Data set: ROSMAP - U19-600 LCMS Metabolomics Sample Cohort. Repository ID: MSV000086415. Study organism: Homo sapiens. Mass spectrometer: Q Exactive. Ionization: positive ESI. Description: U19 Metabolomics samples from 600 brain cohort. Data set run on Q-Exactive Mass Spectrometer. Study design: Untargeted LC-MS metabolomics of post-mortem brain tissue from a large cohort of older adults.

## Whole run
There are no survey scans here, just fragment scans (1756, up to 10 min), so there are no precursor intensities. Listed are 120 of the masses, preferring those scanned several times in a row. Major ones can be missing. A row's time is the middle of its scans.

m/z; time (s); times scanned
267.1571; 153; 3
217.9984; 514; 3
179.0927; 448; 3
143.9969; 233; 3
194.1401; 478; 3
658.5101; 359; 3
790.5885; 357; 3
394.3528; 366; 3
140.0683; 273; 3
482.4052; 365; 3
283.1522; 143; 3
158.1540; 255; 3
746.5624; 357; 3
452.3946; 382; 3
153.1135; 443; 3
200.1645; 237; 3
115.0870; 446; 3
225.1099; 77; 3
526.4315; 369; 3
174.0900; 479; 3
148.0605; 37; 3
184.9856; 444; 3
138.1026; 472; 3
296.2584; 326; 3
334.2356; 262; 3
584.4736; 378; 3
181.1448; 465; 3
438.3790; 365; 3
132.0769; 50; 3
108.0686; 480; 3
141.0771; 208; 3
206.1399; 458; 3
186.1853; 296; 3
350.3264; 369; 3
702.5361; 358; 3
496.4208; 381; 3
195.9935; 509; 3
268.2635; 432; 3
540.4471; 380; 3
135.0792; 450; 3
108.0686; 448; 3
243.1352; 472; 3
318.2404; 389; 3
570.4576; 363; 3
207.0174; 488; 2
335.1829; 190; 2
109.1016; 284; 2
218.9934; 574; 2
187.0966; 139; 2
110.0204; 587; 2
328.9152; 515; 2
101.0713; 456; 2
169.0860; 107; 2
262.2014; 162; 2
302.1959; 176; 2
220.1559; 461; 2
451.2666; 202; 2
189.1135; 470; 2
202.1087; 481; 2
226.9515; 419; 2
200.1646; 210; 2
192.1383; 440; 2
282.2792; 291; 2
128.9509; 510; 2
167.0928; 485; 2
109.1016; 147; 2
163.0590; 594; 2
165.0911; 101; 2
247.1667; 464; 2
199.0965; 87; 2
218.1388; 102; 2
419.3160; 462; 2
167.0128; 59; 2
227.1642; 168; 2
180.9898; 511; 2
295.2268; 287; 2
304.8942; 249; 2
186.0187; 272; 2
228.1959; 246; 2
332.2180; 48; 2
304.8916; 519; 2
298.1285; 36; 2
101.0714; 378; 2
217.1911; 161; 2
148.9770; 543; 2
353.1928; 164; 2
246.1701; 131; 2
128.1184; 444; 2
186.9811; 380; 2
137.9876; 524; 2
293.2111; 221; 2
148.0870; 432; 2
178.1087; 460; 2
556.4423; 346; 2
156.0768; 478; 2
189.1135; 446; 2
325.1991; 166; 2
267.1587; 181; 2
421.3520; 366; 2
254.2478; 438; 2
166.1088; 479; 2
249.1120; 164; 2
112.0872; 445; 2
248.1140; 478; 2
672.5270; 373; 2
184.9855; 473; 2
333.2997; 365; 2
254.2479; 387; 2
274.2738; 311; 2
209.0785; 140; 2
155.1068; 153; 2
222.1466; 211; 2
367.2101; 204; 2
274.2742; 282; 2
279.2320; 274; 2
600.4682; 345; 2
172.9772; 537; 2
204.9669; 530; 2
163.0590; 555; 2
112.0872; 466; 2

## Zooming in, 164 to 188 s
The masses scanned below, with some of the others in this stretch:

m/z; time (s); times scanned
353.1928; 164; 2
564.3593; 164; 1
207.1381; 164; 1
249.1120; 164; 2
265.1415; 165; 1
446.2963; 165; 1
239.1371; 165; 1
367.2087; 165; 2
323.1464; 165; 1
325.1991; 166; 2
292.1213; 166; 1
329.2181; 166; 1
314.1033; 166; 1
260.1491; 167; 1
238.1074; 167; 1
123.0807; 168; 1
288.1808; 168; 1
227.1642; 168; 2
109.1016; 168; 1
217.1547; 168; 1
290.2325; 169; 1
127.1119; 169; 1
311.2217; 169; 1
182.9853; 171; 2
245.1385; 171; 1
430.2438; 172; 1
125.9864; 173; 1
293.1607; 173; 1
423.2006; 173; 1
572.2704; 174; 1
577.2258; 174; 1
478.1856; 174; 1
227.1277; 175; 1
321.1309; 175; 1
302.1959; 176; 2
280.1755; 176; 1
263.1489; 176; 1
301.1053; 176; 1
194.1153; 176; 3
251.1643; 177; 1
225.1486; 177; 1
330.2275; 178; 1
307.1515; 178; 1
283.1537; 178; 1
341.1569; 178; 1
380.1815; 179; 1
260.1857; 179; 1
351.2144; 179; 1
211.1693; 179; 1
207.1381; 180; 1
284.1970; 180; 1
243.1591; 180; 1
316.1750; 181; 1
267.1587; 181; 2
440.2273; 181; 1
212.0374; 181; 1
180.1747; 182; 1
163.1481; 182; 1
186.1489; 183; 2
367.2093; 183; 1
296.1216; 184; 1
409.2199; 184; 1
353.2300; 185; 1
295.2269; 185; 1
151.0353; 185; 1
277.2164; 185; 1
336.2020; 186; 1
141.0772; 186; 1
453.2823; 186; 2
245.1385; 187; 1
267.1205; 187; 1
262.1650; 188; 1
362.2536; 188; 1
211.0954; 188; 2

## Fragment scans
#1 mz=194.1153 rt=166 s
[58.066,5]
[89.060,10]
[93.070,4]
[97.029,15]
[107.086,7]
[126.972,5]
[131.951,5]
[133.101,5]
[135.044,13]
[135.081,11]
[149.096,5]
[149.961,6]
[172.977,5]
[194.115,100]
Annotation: Fragments with one fitting formula: 89.060 C4H9O2+. Possible markers: 89.060 (polyethylene glycol unit).

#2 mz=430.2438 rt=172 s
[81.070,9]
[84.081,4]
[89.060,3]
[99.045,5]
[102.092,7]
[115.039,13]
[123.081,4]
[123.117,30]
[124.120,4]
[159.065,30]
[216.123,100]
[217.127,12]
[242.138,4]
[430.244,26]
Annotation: Likely COC(=O)CCC(=O)OCCN1C(C)(C)CC(OC(=O)CCC(=O)OC)CC1(C)C (C21H35NO8, [M+H]+).
Candidates for C21H35NO8 [M+H]+, with the chance of each:
  COC(=O)CCC(=O)OCCN1C(C)(C)CC(OC(=O)CCC(=O)OC)CC1(C)C, p=0.77
  something else, p=0.23
Peak formulas, by exact mass:
  m/z 430.244 precursor
  m/z 216.123 C10H18NO4+
  m/z 159.065 C7H11O4+ (piece *CCOC(=O)CCC(=O)OC)
  m/z 123.117 C9H15+
  m/z 123.081 C8H11O+
  m/z 115.039 C5H7O3+ (piece *C(=O)CCC(=O)OC)
  m/z 102.092 C5H12NO+
  m/z 99.045 C5H7O2+
  m/z 84.081 C5H10N+ tetrahydropyridinium (piperidine type)
  m/z 81.070 C6H9+

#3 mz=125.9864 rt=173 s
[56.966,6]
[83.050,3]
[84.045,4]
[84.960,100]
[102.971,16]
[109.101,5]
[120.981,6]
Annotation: Probably not a sample metabolite as such: calcium adduct ion, CaC3H4NO2+.

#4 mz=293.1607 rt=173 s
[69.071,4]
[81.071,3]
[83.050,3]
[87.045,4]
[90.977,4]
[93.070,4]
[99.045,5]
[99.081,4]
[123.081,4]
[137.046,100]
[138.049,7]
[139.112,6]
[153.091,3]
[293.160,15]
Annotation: Fragments with one fitting formula: 139.112 C9H15O+, 137.046 C5H5N4O+. Tentative formulas, best first: C14H21N4O3+, score 0.44.

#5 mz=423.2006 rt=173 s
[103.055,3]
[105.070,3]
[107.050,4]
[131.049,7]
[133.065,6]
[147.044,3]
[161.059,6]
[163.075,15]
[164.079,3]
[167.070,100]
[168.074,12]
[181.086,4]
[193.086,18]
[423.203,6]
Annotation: Tentatively 5,5'-Dimethoxysecoisolariciresinol, COc1cc(CC(CO)C(CO)Cc2cc(OC)c(O)c(OC)c2)cc(OC)c1O (C22H30O8, [M+H]+).
Candidates for C22H30O8 [M+H]+, with the chance of each:
  5,5'-Dimethoxysecoisolariciresinol, COc1cc(CC(CO)C(CO)Cc2cc(OC)c(O)c(OC)c2)cc(OC)c1O, p=0.55
  COc1cc(CC(O)C(O)CC(O)CCc2cc(OC)c(O)c(OC)c2)ccc1O, p=0.04
  something else, p=0.41
Peak formulas, by exact mass:
  m/z 423.203 precursor
  m/z 193.086 C11H13O3+
  m/z 167.070 C9H11O3+
  m/z 163.075 C10H11O2+
  m/z 161.059 C10H9O2+
  m/z 133.065 C9H9O+
  m/z 131.049 C9H7O+
  m/z 107.050 C7H7O+

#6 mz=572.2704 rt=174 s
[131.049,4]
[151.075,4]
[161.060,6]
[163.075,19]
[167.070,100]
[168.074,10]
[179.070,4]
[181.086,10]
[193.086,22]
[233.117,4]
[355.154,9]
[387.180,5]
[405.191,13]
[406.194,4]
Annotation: [M+NH4]+ of C27H38O12; a weak lead is Ssioriside, COc1cc(CC(CO)C(COC2OCC(O)C(O)C2O)Cc2cc(OC)c(O)c(OC)c2)cc(OC)c1O or something close to it.
Peak formulas, by exact mass:
  m/z 233.117 C14H17O3+
  m/z 193.086 C11H13O3+
  m/z 181.086 C10H13O3+
  m/z 179.070 C10H11O3+
  m/z 167.070 C9H11O3+
  m/z 163.075 C10H11O2+
  m/z 161.060 C10H9O2+
  m/z 131.049 C9H7O+

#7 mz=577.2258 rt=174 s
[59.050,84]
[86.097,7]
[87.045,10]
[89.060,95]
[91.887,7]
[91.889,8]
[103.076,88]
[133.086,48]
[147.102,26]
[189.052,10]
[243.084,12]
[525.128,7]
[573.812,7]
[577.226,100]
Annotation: Comes out with scan 6, and the two masses fit one molecule, C27H38O12, as [M+NH4]+ there and [M+Na]+ here. Without that clue: Fragments with one fitting formula: 147.102 C7H15O3+, 133.086 C6H13O3+, 103.076 C5H11O2+, 89.060 C4H9O2+, 87.045 C4H7O2+, 86.097 C5H12N+. Possible markers: 133.086 (polyethylene glycol unit), 89.060 (polyethylene glycol unit).

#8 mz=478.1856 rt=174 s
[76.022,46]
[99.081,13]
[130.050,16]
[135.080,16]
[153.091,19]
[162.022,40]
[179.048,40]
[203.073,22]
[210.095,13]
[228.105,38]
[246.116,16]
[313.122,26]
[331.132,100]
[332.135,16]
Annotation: Ion C19H32N3O9S+, likely [M+H]+ of C19H31N3O9S; structure open.
Candidates for C19H31N3O9S [M+H]+, with the chance of each:
  CCCCCC(=O)C(CC(=O)O)SCC(NC(=O)CCC(N)C(=O)O)C(=O)NCC(=O)O (in silico), p=0.05
  NC(CCC(=O)NC(CSC1CC(=O)OC1CCCCCO)C(=O)NCC(=O)O)C(=O)O (in silico), p=0.04
  CCCCCC(=O)CC(SCC(NC(=O)CCC(N)C(=O)O)C(=O)NCC(=O)O)C(=O)O (in silico), p=0.03
  something else, p=0.88
Peak formulas, by exact mass:
  m/z 228.105 C11H18NO2S+
  m/z 210.095 C11H16NOS+
  m/z 162.022 C5H8NO3S+
  m/z 153.091 C9H13O2+
  m/z 135.080 C9H11O+
  m/z 130.050 C5H8NO3+
  m/z 99.081 C6H11O+
  m/z 76.022 C2H6NS+

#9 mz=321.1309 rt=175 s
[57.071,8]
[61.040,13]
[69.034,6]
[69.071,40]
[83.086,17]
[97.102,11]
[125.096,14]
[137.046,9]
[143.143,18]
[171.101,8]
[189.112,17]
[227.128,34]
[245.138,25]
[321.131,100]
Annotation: Ion C15H22NaO6+, likely [M+Na]+ of C15H22O6; structure open. Another ion of the same compound would help confirm this.
Peak formulas, by exact mass:
  m/z 321.131 precursor
  m/z 245.138 C12H21O5+
  m/z 227.128 C12H19O4+
  m/z 189.112 C9H17O4+
  m/z 171.101 C9H15O3+
  m/z 143.143 C9H19O+
  m/z 137.046 C4H9O5+
  m/z 125.096 C8H13O+
  m/z 97.102 C7H13+
  m/z 83.086 C6H11+
  m/z 69.071 C5H9+
  m/z 69.034 C4H5O+
  m/z 57.071 C4H9+

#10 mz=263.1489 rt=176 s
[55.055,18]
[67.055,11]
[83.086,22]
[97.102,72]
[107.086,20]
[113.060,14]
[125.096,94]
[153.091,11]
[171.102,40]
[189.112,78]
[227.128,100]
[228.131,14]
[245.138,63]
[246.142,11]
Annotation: Likely the lipid MG 9:1;O2 (C12H22O6, [M+H]+).
Peak formulas, by exact mass:
  m/z 245.138 C12H21O5+
  m/z 227.128 C12H19O4+
  m/z 189.112 C9H17O4+
  m/z 171.102 C9H15O3+
  m/z 153.091 C9H13O2+
  m/z 125.096 C8H13O+
  m/z 113.060 C6H9O2+
  m/z 107.086 C8H11+
  m/z 97.102 C7H13+
  m/z 83.086 C6H11+
  m/z 67.055 C5H7+
  m/z 55.055 C4H7+

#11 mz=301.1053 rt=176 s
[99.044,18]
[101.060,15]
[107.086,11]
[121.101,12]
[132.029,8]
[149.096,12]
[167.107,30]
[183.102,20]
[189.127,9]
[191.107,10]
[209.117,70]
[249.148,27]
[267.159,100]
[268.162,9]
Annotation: Elutes with scan 10, and the two masses fit one molecule, C12H22O6, as [M+H]+ there and [M+K]+ here. From this scan alone: Fragments with one fitting formula: 149.096 C10H13O+, 121.101 C9H13+, 107.086 C8H11+, 101.060 C5H9O2+, 99.044 C5H7O2+.

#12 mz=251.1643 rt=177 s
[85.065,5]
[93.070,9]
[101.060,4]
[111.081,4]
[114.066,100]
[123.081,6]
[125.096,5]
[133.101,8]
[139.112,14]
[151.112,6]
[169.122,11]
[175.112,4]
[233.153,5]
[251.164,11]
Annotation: Composition C15H23O3+; not identified further.

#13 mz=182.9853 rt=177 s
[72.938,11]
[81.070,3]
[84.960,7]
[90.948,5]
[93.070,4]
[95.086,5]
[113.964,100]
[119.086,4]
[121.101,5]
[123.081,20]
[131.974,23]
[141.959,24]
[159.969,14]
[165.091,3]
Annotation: Reads as inorganic or metal-containing ion.

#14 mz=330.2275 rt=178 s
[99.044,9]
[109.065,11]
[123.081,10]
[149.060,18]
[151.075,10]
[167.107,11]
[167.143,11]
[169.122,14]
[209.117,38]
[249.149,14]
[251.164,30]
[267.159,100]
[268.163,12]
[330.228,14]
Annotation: Ion C17H32NO5+, likely [M+NH4]+ of C17H28O5; structure open.
Candidates for C17H28O5 [M+NH4]+, with the chance of each:
  Arteether, CCOC1OC2OC3(C)CCC4C(C)CCC(C1C)C24OO3, p=0.22
  something else, p=0.78
Peak formulas, by exact mass:
  m/z 330.228 precursor
  m/z 267.159 C15H23O4+
  m/z 249.149 C15H21O3+
  m/z 169.122 C10H17O2+
  m/z 167.143 C11H19O+
  m/z 167.107 C10H15O2+
  m/z 151.075 C9H11O2+
  m/z 149.060 C9H9O2+
  m/z 123.081 C8H11O+
  m/z 109.065 C7H9O+
  m/z 99.044 C5H7O2+

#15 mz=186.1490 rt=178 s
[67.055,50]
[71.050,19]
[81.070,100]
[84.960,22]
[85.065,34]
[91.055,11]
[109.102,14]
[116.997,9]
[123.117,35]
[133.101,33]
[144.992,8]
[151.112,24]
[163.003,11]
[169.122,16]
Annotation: Ion C10H20NO2+, likely [M+NH4]+ of C10H16O2; structure open.
Peak formulas, by exact mass:
  m/z 169.122 C10H17O2+
  m/z 151.112 C10H15O+
  m/z 133.101 C10H13+
  m/z 123.117 C9H15+
  m/z 109.102 C8H13+
  m/z 91.055 C7H7+
  m/z 85.065 C5H9O+
  m/z 81.070 C6H9+
  m/z 71.050 C4H7O+
  m/z 67.055 C5H7+

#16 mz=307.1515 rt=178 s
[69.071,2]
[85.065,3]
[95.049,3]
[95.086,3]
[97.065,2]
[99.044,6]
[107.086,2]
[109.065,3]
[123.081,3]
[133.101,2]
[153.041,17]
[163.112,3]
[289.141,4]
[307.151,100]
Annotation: Ion formula probably C15H24NaO5+. This scan alone may not settle the call.
Peak formulas, by exact mass:
  m/z 307.151 precursor
  m/z 289.141 C15H22NaO4+
  m/z 163.112 C11H15O+
  m/z 133.101 C10H13+
  m/z 123.081 C8H11O+
  m/z 109.065 C7H9O+
  m/z 107.086 C8H11+
  m/z 99.044 C5H7O2+
  m/z 97.065 C6H9O+
  m/z 95.086 C7H11+
  m/z 95.049 C6H7O+
  m/z 85.065 C5H9O+
  m/z 69.071 C5H9+

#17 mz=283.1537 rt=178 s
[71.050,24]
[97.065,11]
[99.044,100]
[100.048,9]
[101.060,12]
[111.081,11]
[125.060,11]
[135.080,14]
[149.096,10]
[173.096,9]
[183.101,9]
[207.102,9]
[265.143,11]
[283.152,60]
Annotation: Mass differences fit H2O to 265.143. Tentative formulas, best first: C15H23O5+, score 0.89. The first would be C15H22O5 as [M+H]+. Assuming C15H23O5+: fragment formulas: 207.102 C12H15O3+, 183.101 C10H15O3+, 173.096 C12H13O+, 149.096 C10H13O+, 135.080 C9H11O+, 125.060 C7H9O2+, 111.081 C7H11O+, 101.060 C5H9O2+, 99.044 C5H7O2+, 97.065 C6H9O+, 71.050 C4H7O+.

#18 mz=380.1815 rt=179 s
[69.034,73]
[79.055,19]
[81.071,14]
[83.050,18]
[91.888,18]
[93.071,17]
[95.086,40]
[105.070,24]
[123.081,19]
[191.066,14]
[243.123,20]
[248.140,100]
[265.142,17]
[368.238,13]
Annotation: Ion formula probably C18H26N3O6+.
Candidates for C18H25N3O6 [M+H]+, with the chance of each:
  CCCCCC(=O)Cc1cnc2ccn(C3OC(CO)C(O)C3O)c(=O)n12, p=0.35
  something else, p=0.65
Peak formulas, by exact mass:
  m/z 248.140 C13H18N3O2+
  m/z 243.123 C12H19O5+
  m/z 123.081 C8H11O+
  m/z 105.070 C8H9+
  m/z 95.086 C7H11+
  m/z 93.071 C7H9+
  m/z 83.050 C5H7O+
  m/z 81.071 C6H9+
  m/z 79.055 C6H7+
  m/z 69.034 C4H5O+

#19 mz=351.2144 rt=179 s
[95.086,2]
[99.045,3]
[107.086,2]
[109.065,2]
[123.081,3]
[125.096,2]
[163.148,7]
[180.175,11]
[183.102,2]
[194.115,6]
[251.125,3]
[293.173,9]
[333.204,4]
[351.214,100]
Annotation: Ion formula probably C18H32NaO5+. Another ion of the same compound would help confirm this.
Peak formulas, by exact mass:
  m/z 351.214 precursor
  m/z 333.204 C18H30NaO4+
  m/z 293.173 C15H26NaO4+
  m/z 183.102 C10H15O3+
  m/z 163.148 C12H19+
  m/z 125.096 C8H13O+
  m/z 123.081 C8H11O+
  m/z 109.065 C7H9O+
  m/z 107.086 C8H11+
  m/z 99.045 C5H7O2+
  m/z 95.086 C7H11+

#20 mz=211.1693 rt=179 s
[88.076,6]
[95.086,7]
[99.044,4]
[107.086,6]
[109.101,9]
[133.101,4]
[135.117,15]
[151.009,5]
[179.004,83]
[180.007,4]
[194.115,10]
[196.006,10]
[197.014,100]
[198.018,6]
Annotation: Composition C13H23O2+; not identified further. This scan alone may not settle the call. Much of the strong signal is not assigned to this ion.

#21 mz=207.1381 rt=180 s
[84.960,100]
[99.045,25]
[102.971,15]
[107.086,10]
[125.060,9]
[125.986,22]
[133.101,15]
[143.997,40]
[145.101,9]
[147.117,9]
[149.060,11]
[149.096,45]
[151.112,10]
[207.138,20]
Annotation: Composition C13H19O2+; not identified further. Much of the strong signal is not assigned to this ion.

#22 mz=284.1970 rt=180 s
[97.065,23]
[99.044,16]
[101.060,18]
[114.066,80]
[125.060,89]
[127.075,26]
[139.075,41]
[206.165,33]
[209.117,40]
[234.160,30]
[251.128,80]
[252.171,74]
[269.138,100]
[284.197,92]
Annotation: Ion formula probably C14H26N3O3+. Another ion of the same compound would help confirm this.
Peak formulas, by exact mass:
  m/z 284.197 precursor
  m/z 252.171 C13H22N3O2+
  m/z 234.160 C13H20N3O+
  m/z 209.117 C12H17O3+
  m/z 206.165 C12H20N3+
  m/z 139.075 C8H11O2+
  m/z 127.075 C7H11O2+
  m/z 125.060 C7H9O2+
  m/z 114.066 C4H8N3O+
  m/z 101.060 C5H9O2+
  m/z 99.044 C5H7O2+
  m/z 97.065 C6H9O+

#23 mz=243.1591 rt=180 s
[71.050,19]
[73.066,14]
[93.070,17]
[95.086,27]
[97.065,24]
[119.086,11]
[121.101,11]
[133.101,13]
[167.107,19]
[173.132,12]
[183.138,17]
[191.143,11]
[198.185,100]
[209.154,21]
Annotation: Ion C13H23O4+, likely [M+H]+ of C13H22O4; structure open.
Peak formulas, by exact mass:
  m/z 183.138 C11H19O2+
  m/z 167.107 C10H15O2+
  m/z 133.101 C10H13+
  m/z 121.101 C9H13+
  m/z 119.086 C9H11+
  m/z 97.065 C6H9O+
  m/z 95.086 C7H11+
  m/z 93.070 C7H9+
  m/z 73.066 C4H9O+
  m/z 71.050 C4H7O+

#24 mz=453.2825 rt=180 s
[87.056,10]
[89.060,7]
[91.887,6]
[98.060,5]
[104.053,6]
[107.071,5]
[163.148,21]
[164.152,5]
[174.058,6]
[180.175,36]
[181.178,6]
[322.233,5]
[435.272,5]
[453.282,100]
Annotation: Mass differences fit H2O to 435.272. Fragments with one fitting formula: 163.148 C12H19+, 98.060 C5H8NO+, 89.060 C4H9O2+, 87.056 C3H7N2O+. Possible markers: 89.060 (polyethylene glycol unit).

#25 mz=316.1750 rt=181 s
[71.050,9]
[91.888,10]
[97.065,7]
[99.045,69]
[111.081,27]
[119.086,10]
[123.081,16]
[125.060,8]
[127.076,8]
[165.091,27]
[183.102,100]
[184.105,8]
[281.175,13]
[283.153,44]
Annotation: Ion C15H26NO6+, likely [M+NH4]+ of C15H22O6; structure open.
Peak formulas, by exact mass:
  m/z 183.102 C10H15O3+
  m/z 165.091 C10H13O2+
  m/z 127.076 C7H11O2+
  m/z 125.060 C7H9O2+
  m/z 123.081 C8H11O+
  m/z 119.086 C9H11+
  m/z 111.081 C7H11O+
  m/z 99.045 C5H7O2+
  m/z 97.065 C6H9O+
  m/z 71.050 C4H7O+

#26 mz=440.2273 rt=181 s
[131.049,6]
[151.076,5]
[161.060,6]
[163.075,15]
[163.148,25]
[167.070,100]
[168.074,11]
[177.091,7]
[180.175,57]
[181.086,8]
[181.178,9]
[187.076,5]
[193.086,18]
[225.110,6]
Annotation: Composition C22H34NO8+; not identified further. This scan alone may not settle the call.
Peak formulas, by exact mass:
  m/z 193.086 C11H13O3+
  m/z 187.076 C12H11O2+
  m/z 181.086 C10H13O3+
  m/z 180.175 C12H22N+
  m/z 177.091 C11H13O2+
  m/z 167.070 C9H11O3+
  m/z 163.148 C12H19+
  m/z 163.075 C10H11O2+
  m/z 161.060 C10H9O2+
  m/z 151.076 C9H11O2+
  m/z 131.049 C9H7O+

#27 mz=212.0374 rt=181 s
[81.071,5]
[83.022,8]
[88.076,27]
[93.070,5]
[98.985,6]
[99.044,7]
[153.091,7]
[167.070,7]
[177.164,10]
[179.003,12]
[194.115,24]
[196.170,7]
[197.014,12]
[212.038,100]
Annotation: Fragments with one fitting formula: 99.044 C5H7O2+, 93.070 C7H9+, 81.071 C6H9+.

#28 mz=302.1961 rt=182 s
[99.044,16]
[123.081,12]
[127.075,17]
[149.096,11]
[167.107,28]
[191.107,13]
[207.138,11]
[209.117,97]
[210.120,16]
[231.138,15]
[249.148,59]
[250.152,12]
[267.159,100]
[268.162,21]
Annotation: Ion C15H28NO5+, likely [M+NH4]+ of C15H24O5; structure open.
Peak formulas, by exact mass:
  m/z 249.148 C15H21O3+
  m/z 231.138 C15H19O2+
  m/z 209.117 C12H17O3+
  m/z 207.138 C13H19O2+
  m/z 191.107 C12H15O2+
  m/z 167.107 C10H15O2+
  m/z 149.096 C10H13O+
  m/z 127.075 C7H11O2+
  m/z 123.081 C8H11O+
  m/z 99.044 C5H7O2+

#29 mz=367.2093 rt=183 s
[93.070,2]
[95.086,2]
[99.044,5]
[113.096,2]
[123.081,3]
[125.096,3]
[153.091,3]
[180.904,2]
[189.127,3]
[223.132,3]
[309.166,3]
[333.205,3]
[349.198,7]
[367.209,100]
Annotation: Ion formula probably C18H32NaO6+.
Peak formulas, by exact mass:
  m/z 367.209 precursor
  m/z 223.132 C11H20NaO3+
  m/z 153.091 C9H13O2+
  m/z 125.096 C8H13O+
  m/z 123.081 C8H11O+
  m/z 113.096 C7H13O+
  m/z 99.044 C5H7O2+
  m/z 95.086 C7H11+
  m/z 93.070 C7H9+

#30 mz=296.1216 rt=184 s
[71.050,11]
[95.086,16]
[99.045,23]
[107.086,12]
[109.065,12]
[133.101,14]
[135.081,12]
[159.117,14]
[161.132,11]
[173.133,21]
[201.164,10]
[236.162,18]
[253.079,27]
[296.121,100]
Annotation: Likely c1ccc2c(c1)N=C(N1CCNCC1)c1ccccc1S2 (C17H17N3S, [M+H]+).

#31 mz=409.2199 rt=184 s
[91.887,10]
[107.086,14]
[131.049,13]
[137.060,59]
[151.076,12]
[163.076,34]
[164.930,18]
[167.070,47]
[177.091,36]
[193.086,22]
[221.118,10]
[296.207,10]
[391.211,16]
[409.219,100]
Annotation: Mass differences fit H2O to 391.211. Fragments with one fitting formula: 151.076 C9H11O2+, 107.086 C8H11+.

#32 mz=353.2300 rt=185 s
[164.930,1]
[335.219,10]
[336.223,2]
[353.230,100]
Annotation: Ion formula probably C18H34NaO5+.

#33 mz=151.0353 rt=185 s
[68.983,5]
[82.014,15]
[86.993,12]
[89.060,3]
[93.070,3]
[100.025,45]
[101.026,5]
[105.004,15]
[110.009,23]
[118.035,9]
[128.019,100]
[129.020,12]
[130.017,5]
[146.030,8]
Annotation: Probably not a sample metabolite as such: magnesium adduct ion, MgC5H7N2O2+.

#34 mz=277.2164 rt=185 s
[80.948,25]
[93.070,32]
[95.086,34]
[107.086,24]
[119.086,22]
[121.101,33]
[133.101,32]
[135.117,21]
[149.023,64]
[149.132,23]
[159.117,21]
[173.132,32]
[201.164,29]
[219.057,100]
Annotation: Composition C18H29O2+; not identified further.
Peak formulas, by exact mass:
  m/z 201.164 C15H21+
  m/z 173.132 C13H17+
  m/z 159.117 C12H15+
  m/z 149.132 C11H17+
  m/z 135.117 C10H15+
  m/z 133.101 C10H13+
  m/z 121.101 C9H13+
  m/z 119.086 C9H11+
  m/z 107.086 C8H11+
  m/z 95.086 C7H11+
  m/z 93.070 C7H9+

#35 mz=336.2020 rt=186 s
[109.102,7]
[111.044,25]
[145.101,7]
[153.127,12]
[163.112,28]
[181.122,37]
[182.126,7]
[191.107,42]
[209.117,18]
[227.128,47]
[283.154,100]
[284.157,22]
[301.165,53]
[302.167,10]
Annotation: A weak lead: MG 12:2;O3, C15H26O7, [M+NH4]+.
Peak formulas, by exact mass:
  m/z 301.165 C15H25O6+
  m/z 283.154 C15H23O5+
  m/z 227.128 C12H19O4+
  m/z 209.117 C12H17O3+
  m/z 191.107 C12H15O2+
  m/z 181.122 C11H17O2+
  m/z 163.112 C11H15O+
  m/z 153.127 C10H17O+
  m/z 145.101 C11H13+
  m/z 111.044 C6H7O2+
  m/z 109.102 C8H13+

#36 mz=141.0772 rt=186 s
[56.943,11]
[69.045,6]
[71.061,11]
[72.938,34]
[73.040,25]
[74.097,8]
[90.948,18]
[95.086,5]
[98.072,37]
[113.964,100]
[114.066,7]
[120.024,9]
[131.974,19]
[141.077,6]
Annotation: Ion formula probably C5H9N4O+. Much of the strong signal is not assigned to this ion.

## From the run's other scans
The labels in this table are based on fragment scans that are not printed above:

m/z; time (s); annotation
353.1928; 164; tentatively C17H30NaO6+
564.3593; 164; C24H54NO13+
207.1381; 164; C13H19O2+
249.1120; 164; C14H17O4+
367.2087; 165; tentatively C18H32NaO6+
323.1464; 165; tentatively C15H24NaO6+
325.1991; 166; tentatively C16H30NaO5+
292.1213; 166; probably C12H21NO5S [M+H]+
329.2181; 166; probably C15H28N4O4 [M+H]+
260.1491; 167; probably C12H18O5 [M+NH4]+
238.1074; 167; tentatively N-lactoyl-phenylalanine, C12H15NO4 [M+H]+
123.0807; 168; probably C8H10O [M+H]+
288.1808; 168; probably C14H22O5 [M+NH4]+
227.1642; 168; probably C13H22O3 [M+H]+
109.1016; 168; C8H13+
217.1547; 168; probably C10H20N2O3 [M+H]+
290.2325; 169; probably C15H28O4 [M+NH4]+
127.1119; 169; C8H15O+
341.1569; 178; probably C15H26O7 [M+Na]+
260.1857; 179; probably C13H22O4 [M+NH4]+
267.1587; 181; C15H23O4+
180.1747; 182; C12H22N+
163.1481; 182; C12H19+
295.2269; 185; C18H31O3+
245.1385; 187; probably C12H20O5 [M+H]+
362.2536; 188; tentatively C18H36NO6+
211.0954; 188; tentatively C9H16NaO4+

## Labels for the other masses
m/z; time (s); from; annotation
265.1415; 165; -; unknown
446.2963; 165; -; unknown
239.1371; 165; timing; probably [M+Na]+ of the molecule that gives 217.1547 (C10H20N2O3)
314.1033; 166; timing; probably [M+Na]+ of the molecule that gives 292.1213 (C12H21NO5S)
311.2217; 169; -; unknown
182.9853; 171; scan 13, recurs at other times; probably an inorganic or metal-containing ion (perhaps background, or a peak's tail)
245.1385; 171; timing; probably [M+H-H2O]+ of the molecule that gives 263.1489 (likely MG 9:1;O2)
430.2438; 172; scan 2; likely COC(=O)CCC(=O)OCCN1C(C)(C)CC(OC(=O)CCC(=O)OC)CC1(C)C, C21H35NO8 [M+H]+, usually a lab contaminant
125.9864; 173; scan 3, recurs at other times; probably a calcium adduct ion (perhaps background, or a peak's tail)
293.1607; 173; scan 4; unknown
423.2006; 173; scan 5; tentatively 5,5'-Dimethoxysecoisolariciresinol, C22H30O8 [M+H]+
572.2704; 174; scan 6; tentatively Ssioriside or an isomer, C27H38O12 [M+NH4]+
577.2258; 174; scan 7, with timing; probably [M+Na]+ of the molecule that gives 572.2704 (tentatively Ssioriside or an isomer)
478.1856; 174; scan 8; probably C19H31N3O9S [M+H]+
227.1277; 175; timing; probably [M+H-2H2O]+ of the molecule that gives 263.1489 (likely MG 9:1;O2)
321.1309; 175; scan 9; probably C15H22O6 [M+Na]+
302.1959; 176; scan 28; probably C15H24O5 [M+NH4]+
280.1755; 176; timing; probably [M+NH4]+ of the molecule that gives 263.1489 (likely MG 9:1;O2)
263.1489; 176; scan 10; likely MG 9:1;O2, C12H22O6 [M+H]+
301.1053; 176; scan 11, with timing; probably [M+K]+ of the molecule that gives 263.1489 (likely MG 9:1;O2)
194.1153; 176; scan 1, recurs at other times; unknown (perhaps background, or a peak's tail)
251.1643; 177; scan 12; probably C15H23O3+
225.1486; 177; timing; probably [M+H-H2O]+ of the molecule that gives 260.1857 (C13H22O4)
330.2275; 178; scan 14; probably C17H28O5 [M+NH4]+
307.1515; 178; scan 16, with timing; probably [M+Na]+ of the molecule that gives 302.1959 (C15H24O5)
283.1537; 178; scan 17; unknown
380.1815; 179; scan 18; tentatively C18H26N3O6+
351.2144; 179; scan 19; tentatively C18H32NaO5+
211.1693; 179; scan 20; probably C13H23O2+ (the spectrum may be mixed)
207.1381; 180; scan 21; probably C13H19O2+ (the spectrum may be mixed)
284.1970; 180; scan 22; tentatively C14H26N3O3+
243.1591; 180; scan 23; probably C13H22O4 [M+H]+
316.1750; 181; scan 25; probably C15H22O6 [M+NH4]+
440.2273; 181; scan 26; probably C22H34NO8+
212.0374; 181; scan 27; unknown
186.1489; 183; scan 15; probably C10H16O2 [M+NH4]+
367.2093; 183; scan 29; tentatively C18H32NaO6+
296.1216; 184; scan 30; likely c1ccc2c(c1)N=C(N1CCNCC1)c1ccccc1S2, C17H17N3S [M+H]+
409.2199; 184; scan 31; unknown
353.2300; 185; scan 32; tentatively C18H34NaO5+
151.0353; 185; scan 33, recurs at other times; probably a magnesium adduct ion (perhaps background, or a peak's tail)
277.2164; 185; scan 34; C18H29O2+
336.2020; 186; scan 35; tentatively MG 12:2;O3, C15H26O7 [M+NH4]+
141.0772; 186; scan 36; tentatively C5H9N4O+ (the spectrum may be mixed)
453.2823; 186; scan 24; unknown
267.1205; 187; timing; probably [M+Na]+ of the molecule that gives 245.1385 (C12H20O5)
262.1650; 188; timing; probably [M+NH4]+ of the molecule that gives 245.1385 (C12H20O5)

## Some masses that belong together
- At 166 s, 2 masses probably come from one molecule, C12H21NO5S: 292.1213 [M+H]+ and 314.1033 [M+Na]+.
- At 168 s, 2 masses probably come from one molecule, C10H20N2O3: 217.1547 [M+H]+ and 239.1371 [M+Na]+.
- At 174 s, 2 masses probably come from one molecule, tentatively Ssioriside or an isomer (C27H38O12): 572.2704 [M+NH4]+ and 577.2258 [M+Na]+.
- At 176 s, 2 masses probably come from one molecule, C15H24O5: 302.1959 [M+NH4]+ and 307.1515 [M+Na]+.
- At 176 s, 5 masses probably come from one molecule, likely MG 9:1;O2 (C12H22O6): 263.1489 [M+H]+, 280.1755 [M+NH4]+, 301.1053 [M+K]+, 245.1385 [M+H-H2O]+ and 227.1277 [M+H-2H2O]+.
- At 179 s, 2 masses probably come from one molecule, C13H22O4: 260.1857 [M+NH4]+ and 225.1486 [M+H-H2O]+.
- At 187 s, 3 masses probably come from one molecule, C12H20O5: 245.1385 [M+H]+, 267.1205 [M+Na]+ and 262.1650 [M+NH4]+.